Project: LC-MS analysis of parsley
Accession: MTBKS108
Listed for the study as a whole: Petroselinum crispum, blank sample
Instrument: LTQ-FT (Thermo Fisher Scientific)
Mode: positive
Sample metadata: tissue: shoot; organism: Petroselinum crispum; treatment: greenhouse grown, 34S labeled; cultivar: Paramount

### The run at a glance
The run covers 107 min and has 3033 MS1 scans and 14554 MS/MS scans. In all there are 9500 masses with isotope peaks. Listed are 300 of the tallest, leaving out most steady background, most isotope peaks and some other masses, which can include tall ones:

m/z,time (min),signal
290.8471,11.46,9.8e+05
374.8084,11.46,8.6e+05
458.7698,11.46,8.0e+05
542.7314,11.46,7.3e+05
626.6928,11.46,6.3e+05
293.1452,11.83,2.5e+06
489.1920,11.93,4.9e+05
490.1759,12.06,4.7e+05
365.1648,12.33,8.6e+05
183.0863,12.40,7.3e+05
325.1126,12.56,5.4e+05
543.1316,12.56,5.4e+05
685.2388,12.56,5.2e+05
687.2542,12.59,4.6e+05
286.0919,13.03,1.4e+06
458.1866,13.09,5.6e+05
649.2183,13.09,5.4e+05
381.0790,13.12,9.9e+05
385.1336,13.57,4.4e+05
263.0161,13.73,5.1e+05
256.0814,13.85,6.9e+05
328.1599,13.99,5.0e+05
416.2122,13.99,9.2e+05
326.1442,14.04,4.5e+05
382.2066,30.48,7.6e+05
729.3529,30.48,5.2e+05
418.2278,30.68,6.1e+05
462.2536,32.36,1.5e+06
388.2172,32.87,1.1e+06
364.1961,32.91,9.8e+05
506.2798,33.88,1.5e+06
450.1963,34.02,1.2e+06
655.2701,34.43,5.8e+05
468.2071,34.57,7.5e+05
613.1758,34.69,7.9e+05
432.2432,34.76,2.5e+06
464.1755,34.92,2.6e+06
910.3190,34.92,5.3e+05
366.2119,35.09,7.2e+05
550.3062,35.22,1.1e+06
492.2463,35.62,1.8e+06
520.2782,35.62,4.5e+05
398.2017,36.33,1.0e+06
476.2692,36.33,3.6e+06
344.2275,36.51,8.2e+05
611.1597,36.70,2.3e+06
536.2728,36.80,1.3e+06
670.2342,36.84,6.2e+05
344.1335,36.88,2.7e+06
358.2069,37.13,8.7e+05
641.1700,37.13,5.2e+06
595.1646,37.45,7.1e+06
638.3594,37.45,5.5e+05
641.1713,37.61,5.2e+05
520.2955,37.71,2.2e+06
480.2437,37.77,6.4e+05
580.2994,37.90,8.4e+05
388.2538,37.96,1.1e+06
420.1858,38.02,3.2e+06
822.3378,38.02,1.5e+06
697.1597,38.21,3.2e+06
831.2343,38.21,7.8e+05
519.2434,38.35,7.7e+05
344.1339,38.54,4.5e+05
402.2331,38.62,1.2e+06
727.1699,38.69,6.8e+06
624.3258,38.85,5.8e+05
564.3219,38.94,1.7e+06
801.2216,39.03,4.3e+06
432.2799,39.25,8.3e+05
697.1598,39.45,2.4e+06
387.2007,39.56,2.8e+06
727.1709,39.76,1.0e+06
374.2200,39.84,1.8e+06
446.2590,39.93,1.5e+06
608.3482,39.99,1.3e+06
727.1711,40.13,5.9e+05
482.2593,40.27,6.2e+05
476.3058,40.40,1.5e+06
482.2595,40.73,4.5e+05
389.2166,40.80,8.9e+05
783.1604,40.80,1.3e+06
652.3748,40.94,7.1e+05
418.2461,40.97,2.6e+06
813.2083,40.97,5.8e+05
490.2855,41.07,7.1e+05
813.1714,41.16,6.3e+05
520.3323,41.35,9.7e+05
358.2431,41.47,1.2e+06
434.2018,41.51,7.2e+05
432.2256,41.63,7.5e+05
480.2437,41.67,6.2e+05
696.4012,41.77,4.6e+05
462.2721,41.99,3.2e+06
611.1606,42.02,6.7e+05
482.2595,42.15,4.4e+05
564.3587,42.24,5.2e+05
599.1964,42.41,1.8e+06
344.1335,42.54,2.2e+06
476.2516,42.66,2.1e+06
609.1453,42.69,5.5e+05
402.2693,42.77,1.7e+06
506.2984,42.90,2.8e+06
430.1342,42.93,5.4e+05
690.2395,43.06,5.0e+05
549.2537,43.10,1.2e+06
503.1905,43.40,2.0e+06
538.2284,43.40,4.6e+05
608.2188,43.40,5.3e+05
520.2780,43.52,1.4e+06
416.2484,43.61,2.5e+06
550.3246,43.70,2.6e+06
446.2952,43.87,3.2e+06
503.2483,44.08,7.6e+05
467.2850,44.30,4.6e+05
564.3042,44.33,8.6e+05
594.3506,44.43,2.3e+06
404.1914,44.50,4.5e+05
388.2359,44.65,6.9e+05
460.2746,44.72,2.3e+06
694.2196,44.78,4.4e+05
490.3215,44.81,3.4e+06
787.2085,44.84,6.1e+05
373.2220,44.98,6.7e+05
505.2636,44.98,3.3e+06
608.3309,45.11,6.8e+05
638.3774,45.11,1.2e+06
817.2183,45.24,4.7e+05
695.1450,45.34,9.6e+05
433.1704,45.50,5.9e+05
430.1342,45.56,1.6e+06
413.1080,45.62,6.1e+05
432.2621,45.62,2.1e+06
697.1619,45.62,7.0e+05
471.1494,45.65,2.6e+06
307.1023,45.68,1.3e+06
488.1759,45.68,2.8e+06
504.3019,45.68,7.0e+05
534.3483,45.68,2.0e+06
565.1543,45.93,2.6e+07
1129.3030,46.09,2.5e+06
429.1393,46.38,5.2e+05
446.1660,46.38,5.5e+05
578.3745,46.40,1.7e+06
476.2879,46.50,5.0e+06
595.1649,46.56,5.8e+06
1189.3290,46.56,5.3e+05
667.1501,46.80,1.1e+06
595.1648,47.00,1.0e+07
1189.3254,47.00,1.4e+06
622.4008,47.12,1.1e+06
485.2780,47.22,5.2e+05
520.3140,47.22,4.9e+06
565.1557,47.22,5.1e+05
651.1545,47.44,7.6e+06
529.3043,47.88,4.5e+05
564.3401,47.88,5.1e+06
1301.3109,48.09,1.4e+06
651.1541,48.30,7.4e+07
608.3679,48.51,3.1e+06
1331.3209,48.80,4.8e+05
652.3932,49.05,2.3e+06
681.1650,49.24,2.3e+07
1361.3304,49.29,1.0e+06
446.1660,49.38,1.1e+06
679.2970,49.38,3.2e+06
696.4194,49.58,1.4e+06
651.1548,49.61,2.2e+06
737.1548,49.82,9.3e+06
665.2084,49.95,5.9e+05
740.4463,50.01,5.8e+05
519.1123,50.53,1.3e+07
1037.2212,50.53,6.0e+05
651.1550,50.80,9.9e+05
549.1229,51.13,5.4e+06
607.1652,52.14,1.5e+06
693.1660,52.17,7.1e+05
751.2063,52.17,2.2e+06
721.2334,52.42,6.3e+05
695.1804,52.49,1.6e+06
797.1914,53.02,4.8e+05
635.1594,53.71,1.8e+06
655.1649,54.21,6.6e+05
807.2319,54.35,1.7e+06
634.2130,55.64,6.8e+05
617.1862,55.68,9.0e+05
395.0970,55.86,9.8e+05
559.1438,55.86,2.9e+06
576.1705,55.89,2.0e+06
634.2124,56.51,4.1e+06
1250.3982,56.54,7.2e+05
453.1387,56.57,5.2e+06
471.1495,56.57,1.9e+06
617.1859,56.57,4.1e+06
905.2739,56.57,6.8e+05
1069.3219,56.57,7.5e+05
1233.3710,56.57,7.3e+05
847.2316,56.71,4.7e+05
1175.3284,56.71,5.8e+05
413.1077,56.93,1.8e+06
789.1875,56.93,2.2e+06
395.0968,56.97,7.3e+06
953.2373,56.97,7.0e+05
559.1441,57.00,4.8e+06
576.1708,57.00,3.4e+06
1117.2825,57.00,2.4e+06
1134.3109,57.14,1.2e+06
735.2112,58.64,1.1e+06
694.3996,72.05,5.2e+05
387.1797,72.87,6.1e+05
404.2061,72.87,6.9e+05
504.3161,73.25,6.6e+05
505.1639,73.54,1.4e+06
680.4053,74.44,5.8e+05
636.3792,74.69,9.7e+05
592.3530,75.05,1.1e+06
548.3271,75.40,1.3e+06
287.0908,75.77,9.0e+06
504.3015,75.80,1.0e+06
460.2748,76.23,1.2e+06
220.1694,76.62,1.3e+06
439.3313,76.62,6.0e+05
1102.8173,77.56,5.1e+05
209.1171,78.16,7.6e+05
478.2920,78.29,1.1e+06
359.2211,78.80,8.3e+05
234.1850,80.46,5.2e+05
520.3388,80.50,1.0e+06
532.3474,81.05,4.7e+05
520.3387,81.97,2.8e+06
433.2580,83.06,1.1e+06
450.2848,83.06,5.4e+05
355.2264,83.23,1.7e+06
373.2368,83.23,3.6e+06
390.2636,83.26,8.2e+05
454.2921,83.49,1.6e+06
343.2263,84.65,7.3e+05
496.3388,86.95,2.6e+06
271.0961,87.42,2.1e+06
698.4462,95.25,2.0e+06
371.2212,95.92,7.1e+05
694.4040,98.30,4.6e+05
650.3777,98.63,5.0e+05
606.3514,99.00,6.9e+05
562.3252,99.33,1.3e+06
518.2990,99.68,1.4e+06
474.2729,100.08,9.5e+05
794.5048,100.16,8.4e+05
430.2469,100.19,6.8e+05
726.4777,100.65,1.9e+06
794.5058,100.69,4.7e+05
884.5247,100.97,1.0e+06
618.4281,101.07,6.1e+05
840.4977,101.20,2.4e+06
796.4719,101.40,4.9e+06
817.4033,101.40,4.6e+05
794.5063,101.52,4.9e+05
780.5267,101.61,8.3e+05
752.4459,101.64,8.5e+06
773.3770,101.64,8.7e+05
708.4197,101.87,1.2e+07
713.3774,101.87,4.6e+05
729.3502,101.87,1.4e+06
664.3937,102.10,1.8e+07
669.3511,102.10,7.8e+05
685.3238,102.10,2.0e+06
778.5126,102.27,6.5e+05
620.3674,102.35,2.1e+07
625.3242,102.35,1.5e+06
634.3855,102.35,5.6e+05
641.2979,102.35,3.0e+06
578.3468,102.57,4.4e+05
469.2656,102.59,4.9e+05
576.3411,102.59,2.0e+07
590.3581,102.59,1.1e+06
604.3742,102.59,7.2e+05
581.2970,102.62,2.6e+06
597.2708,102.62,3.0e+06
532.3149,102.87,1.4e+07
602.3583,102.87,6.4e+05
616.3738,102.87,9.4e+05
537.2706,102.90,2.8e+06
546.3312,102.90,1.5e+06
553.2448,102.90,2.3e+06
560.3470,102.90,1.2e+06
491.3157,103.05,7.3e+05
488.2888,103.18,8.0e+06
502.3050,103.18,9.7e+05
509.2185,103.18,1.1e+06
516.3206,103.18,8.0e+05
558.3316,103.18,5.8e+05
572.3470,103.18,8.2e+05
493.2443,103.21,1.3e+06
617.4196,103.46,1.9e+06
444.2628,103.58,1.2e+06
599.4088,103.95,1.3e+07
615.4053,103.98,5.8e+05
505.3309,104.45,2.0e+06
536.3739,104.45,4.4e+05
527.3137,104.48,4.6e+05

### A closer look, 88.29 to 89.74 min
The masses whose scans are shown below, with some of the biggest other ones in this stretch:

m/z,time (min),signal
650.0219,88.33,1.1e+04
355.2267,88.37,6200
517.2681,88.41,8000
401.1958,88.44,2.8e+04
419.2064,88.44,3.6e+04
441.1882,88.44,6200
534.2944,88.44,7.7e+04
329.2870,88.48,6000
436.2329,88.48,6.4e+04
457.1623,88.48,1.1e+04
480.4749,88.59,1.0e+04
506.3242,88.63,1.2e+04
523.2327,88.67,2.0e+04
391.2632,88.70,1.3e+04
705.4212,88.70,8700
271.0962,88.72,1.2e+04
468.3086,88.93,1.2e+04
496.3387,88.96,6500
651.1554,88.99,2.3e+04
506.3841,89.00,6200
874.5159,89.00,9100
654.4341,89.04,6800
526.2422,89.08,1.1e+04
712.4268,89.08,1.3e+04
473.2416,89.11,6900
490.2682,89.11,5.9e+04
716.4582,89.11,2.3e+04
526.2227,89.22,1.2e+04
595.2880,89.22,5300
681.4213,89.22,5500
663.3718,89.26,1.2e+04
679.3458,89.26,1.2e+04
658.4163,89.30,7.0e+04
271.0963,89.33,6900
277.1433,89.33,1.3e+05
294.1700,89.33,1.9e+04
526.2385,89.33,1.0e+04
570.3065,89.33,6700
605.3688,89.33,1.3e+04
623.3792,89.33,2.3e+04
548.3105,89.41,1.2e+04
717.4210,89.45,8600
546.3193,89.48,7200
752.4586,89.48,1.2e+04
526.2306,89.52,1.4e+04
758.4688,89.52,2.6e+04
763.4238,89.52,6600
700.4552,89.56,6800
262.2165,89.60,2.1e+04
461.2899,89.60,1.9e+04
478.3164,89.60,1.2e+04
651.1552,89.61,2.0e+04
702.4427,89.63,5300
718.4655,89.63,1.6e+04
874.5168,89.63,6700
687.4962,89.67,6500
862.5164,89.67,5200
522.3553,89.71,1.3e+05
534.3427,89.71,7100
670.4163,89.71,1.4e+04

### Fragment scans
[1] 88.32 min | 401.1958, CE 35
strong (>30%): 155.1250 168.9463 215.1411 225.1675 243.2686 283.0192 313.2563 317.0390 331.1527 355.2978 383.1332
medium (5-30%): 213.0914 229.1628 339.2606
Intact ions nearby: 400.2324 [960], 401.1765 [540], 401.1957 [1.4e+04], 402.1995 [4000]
The ion is C23H29O6+. This scan alone may not settle the call. Some main peaks are unassigned, so the spectrum may be mixed.

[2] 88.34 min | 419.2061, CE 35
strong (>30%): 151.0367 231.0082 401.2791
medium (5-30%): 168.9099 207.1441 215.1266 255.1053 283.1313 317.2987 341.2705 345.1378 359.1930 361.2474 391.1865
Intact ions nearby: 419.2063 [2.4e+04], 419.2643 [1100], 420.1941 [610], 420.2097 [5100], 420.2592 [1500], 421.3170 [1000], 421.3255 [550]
Tentative composition C23H31O7+. This ion alone may not settle the call. Some main peaks are unassigned, so the spectrum may be mixed.

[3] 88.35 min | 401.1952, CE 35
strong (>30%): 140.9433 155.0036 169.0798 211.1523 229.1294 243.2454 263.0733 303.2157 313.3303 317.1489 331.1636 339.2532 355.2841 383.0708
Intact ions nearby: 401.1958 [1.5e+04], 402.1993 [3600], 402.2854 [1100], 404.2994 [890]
The ion is C23H29O6+. This scan alone may not settle the call. Some main peaks are unassigned, so the spectrum may be mixed.

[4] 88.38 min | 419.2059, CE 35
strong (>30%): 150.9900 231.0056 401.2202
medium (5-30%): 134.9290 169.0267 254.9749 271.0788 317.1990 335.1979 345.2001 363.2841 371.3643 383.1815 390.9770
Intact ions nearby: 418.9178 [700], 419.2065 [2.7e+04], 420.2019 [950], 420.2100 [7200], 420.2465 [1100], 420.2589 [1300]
Tentative composition C23H31O7+. This ion alone may not settle the call. Some main peaks are unassigned, so the spectrum may be mixed.

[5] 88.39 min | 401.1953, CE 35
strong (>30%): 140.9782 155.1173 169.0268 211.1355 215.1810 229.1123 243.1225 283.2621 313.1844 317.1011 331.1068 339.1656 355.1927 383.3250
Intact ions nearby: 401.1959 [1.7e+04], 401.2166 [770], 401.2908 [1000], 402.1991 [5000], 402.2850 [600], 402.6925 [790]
The ion is C23H29O6+. This scan alone may not settle the call. Some main peaks are unassigned, so the spectrum may be mixed.

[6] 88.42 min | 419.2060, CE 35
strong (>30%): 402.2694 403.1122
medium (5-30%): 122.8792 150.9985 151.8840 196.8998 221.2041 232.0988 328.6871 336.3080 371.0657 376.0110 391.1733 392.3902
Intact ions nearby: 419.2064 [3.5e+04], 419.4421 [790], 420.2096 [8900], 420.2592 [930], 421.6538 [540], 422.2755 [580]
Tentative composition C23H31O7+. This ion alone may not settle the call. Some main peaks are unassigned, so the spectrum may be mixed.

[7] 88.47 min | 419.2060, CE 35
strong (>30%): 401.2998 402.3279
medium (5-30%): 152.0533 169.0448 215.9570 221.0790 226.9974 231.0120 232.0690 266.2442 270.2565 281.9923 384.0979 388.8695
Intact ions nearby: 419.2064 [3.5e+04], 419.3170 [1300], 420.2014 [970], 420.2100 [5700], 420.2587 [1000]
Tentative composition C23H31O7+. This ion alone may not settle the call. Some main peaks are unassigned, so the spectrum may be mixed.

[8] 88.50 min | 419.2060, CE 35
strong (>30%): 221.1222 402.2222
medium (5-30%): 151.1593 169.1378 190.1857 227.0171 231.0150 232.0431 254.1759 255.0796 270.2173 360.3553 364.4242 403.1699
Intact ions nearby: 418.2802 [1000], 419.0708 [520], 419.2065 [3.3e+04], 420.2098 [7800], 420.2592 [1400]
Tentative composition C23H31O7+. This ion alone may not settle the call. Some main peaks are unassigned, so the spectrum may be mixed.

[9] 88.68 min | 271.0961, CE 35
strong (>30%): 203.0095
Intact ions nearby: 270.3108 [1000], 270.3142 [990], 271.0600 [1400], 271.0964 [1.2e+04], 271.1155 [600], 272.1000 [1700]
Tentative composition C16H15O4+. This scan alone may not settle the call. Some main peaks are unassigned, so the spectrum may be mixed.

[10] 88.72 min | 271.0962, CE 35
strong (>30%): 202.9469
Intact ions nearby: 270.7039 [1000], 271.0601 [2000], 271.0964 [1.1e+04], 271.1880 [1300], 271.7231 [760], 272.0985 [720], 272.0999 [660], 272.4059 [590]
Tentative composition C16H15O4+. This scan alone may not settle the call. Some main peaks are unassigned, so the spectrum may be mixed.

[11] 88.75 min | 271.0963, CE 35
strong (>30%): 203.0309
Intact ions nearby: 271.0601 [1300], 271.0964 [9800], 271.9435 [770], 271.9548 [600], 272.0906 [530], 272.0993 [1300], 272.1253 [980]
Tentative composition C16H15O4+. This scan alone may not settle the call. Some main peaks are unassigned, so the spectrum may be mixed.

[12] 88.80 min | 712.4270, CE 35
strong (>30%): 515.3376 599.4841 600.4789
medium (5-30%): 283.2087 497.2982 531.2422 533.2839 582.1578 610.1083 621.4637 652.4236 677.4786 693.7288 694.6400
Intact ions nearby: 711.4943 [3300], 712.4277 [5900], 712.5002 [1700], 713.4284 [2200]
Tentative composition C37H62NO12+. Some main peaks are unassigned, so the spectrum may be mixed.

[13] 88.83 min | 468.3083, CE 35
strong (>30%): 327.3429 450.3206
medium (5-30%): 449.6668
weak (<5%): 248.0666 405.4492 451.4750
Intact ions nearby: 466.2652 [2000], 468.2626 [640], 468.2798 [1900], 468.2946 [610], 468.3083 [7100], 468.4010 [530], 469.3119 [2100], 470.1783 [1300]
Tentative composition C22H47NO7P+. Some main peaks are unassigned, so the spectrum may be mixed.

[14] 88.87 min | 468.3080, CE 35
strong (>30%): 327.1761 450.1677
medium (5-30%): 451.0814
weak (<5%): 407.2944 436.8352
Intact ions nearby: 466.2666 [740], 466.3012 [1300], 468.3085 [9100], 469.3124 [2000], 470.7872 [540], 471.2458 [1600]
Tentative composition C22H47NO7P+. This scan alone may not settle the call. Some main peaks are unassigned, so the spectrum may be mixed.

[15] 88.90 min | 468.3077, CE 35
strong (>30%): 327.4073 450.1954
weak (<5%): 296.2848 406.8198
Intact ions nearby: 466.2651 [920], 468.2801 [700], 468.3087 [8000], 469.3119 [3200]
Tentative composition C22H47NO7P+. This scan alone may not settle the call. Some main peaks are unassigned, so the spectrum may be mixed.

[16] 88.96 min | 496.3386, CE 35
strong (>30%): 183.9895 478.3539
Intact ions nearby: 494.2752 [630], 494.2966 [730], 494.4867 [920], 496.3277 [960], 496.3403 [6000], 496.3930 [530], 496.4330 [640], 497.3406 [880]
The ion is C24H51NO7P+. This scan alone may not settle the call. Some main peaks are unassigned, so the spectrum may be mixed.

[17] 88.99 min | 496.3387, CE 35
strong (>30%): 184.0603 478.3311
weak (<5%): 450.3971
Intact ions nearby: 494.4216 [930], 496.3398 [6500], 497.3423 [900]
The ion is C24H51NO7P+. Estimated probability 0.96. Class: Glycerophospholipids. This scan alone may not settle the call.
Assigned peaks: 184.0603: C8H10NO4+; 478.3311: C24H49NO6P+ (H2O lost)

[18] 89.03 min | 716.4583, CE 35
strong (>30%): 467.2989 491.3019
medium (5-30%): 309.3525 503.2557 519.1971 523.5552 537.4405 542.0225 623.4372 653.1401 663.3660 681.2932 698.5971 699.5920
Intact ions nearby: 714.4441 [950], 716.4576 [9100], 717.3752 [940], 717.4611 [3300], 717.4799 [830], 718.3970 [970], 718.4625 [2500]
Tentative composition C37H66NO12+.

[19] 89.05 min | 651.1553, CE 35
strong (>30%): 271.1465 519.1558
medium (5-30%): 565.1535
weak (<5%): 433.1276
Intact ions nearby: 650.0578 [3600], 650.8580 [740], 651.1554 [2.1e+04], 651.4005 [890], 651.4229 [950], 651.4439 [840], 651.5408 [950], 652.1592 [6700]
The ion is C29H31O17+. This scan alone may not settle the call.

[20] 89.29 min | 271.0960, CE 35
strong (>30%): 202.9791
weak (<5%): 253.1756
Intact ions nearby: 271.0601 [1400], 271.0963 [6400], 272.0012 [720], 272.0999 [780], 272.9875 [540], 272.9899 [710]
The ion is C16H15O4+. This scan alone may not settle the call. Some main peaks are unassigned, so the spectrum may be mixed.

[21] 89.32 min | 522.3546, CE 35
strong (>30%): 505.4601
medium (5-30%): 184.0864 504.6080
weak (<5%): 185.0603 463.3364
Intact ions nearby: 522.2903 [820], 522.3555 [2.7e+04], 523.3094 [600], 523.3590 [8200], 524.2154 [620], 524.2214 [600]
Tentative composition C26H53NO7P+. This scan alone may not settle the call. Some main peaks are unassigned, so the spectrum may be mixed.

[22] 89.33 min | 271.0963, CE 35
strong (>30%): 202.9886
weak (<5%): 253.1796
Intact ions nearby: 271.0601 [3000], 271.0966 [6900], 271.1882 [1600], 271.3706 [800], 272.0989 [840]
The ion is C16H15O4+. This scan alone may not settle the call. Some main peaks are unassigned, so the spectrum may be mixed.

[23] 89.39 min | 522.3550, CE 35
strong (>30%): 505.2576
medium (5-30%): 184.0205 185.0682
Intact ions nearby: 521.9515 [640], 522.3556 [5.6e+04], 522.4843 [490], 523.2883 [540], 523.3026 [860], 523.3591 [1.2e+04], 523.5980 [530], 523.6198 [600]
Tentative composition C26H53NO7P+. This scan alone may not settle the call. Some main peaks are unassigned, so the spectrum may be mixed.

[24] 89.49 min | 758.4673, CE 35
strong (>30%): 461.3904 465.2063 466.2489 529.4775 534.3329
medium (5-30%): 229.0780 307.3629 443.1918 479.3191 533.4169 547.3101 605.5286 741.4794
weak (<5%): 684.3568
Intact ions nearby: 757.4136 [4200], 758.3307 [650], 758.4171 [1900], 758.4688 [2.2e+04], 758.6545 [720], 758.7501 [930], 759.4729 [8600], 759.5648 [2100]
Tentative formulas, best first: C43H70NO6P2+, score 0.16.

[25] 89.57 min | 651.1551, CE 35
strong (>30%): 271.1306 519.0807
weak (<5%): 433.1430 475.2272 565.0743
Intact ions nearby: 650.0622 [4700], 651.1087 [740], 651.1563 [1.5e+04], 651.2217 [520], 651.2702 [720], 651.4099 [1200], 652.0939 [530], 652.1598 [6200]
The ion is C29H31O17+. This scan alone may not settle the call.

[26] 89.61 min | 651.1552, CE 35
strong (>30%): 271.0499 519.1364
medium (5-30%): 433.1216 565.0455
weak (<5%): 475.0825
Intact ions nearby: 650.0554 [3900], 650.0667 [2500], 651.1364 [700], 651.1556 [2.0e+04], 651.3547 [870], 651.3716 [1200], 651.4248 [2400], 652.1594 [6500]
The ion is C29H31O17+. This scan alone may not settle the call. Some main peaks are unassigned, so the spectrum may be mixed.

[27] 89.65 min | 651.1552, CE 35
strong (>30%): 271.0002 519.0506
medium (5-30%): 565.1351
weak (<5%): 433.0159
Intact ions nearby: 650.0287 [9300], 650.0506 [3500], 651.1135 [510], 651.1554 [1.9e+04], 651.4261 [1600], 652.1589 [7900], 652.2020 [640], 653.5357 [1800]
The ion is C29H31O17+. This scan alone may not settle the call.

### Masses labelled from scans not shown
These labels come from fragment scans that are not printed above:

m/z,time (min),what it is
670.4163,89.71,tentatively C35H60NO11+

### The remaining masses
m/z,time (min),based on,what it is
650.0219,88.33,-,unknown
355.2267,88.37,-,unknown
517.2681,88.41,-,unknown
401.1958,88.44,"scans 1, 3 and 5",probably C23H29O6+ (the spectrum may be mixed)
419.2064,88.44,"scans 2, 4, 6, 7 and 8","tentatively C23H31O7+ (the spectrum may be mixed), which with 441.1882, 436.2329 and 457.1623 fits [M+H]+ of C23H30O7"
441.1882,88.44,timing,probably [M+Na]+ of the molecule that gives 419.2064 (tentatively C23H30O7)
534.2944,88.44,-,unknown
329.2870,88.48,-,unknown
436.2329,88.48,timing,probably [M+NH4]+ of the molecule that gives 419.2064 (tentatively C23H30O7)
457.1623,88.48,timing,probably [M+K]+ of the molecule that gives 419.2064 (tentatively C23H30O7)
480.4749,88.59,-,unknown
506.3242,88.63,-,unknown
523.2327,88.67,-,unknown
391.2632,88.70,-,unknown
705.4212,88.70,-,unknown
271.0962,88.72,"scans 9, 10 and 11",tentatively C16H15O4+ (the spectrum may be mixed)
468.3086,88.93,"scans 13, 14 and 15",tentatively C22H47NO7P+ (the spectrum may be mixed)
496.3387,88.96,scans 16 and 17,probably C24H51NO7P+ (the spectrum may be mixed)
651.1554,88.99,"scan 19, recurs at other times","probably C29H31O17+ (perhaps background, or a peak's tail)"
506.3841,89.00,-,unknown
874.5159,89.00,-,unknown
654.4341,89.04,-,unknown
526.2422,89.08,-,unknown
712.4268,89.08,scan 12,tentatively C37H62NO12+ (the spectrum may be mixed)
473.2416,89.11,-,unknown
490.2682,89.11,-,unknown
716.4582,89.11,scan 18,tentatively C37H66NO12+
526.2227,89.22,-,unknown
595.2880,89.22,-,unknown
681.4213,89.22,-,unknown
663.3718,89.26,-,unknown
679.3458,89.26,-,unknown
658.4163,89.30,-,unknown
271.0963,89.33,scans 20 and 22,probably C16H15O4+ (the spectrum may be mixed)
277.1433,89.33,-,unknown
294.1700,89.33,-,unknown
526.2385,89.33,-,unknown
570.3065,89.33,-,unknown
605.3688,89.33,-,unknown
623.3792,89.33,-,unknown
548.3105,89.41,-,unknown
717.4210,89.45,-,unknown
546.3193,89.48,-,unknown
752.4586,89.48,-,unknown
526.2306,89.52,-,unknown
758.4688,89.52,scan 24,unknown
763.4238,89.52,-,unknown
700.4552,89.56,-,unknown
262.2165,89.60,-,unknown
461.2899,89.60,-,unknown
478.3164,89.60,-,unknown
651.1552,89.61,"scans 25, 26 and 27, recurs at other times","probably C29H31O17+ (perhaps background, or a peak's tail)"
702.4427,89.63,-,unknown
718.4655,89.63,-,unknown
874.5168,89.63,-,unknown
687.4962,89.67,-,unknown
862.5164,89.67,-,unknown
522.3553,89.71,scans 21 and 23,tentatively C26H53NO7P+ (the spectrum may be mixed)
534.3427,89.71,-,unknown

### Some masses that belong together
- At 88.44 min, 4 masses probably come from one molecule, C23H30O7: 419.2064 [M+H]+, 441.1882 [M+Na]+, 436.2329 [M+NH4]+ and 457.1623 [M+K]+.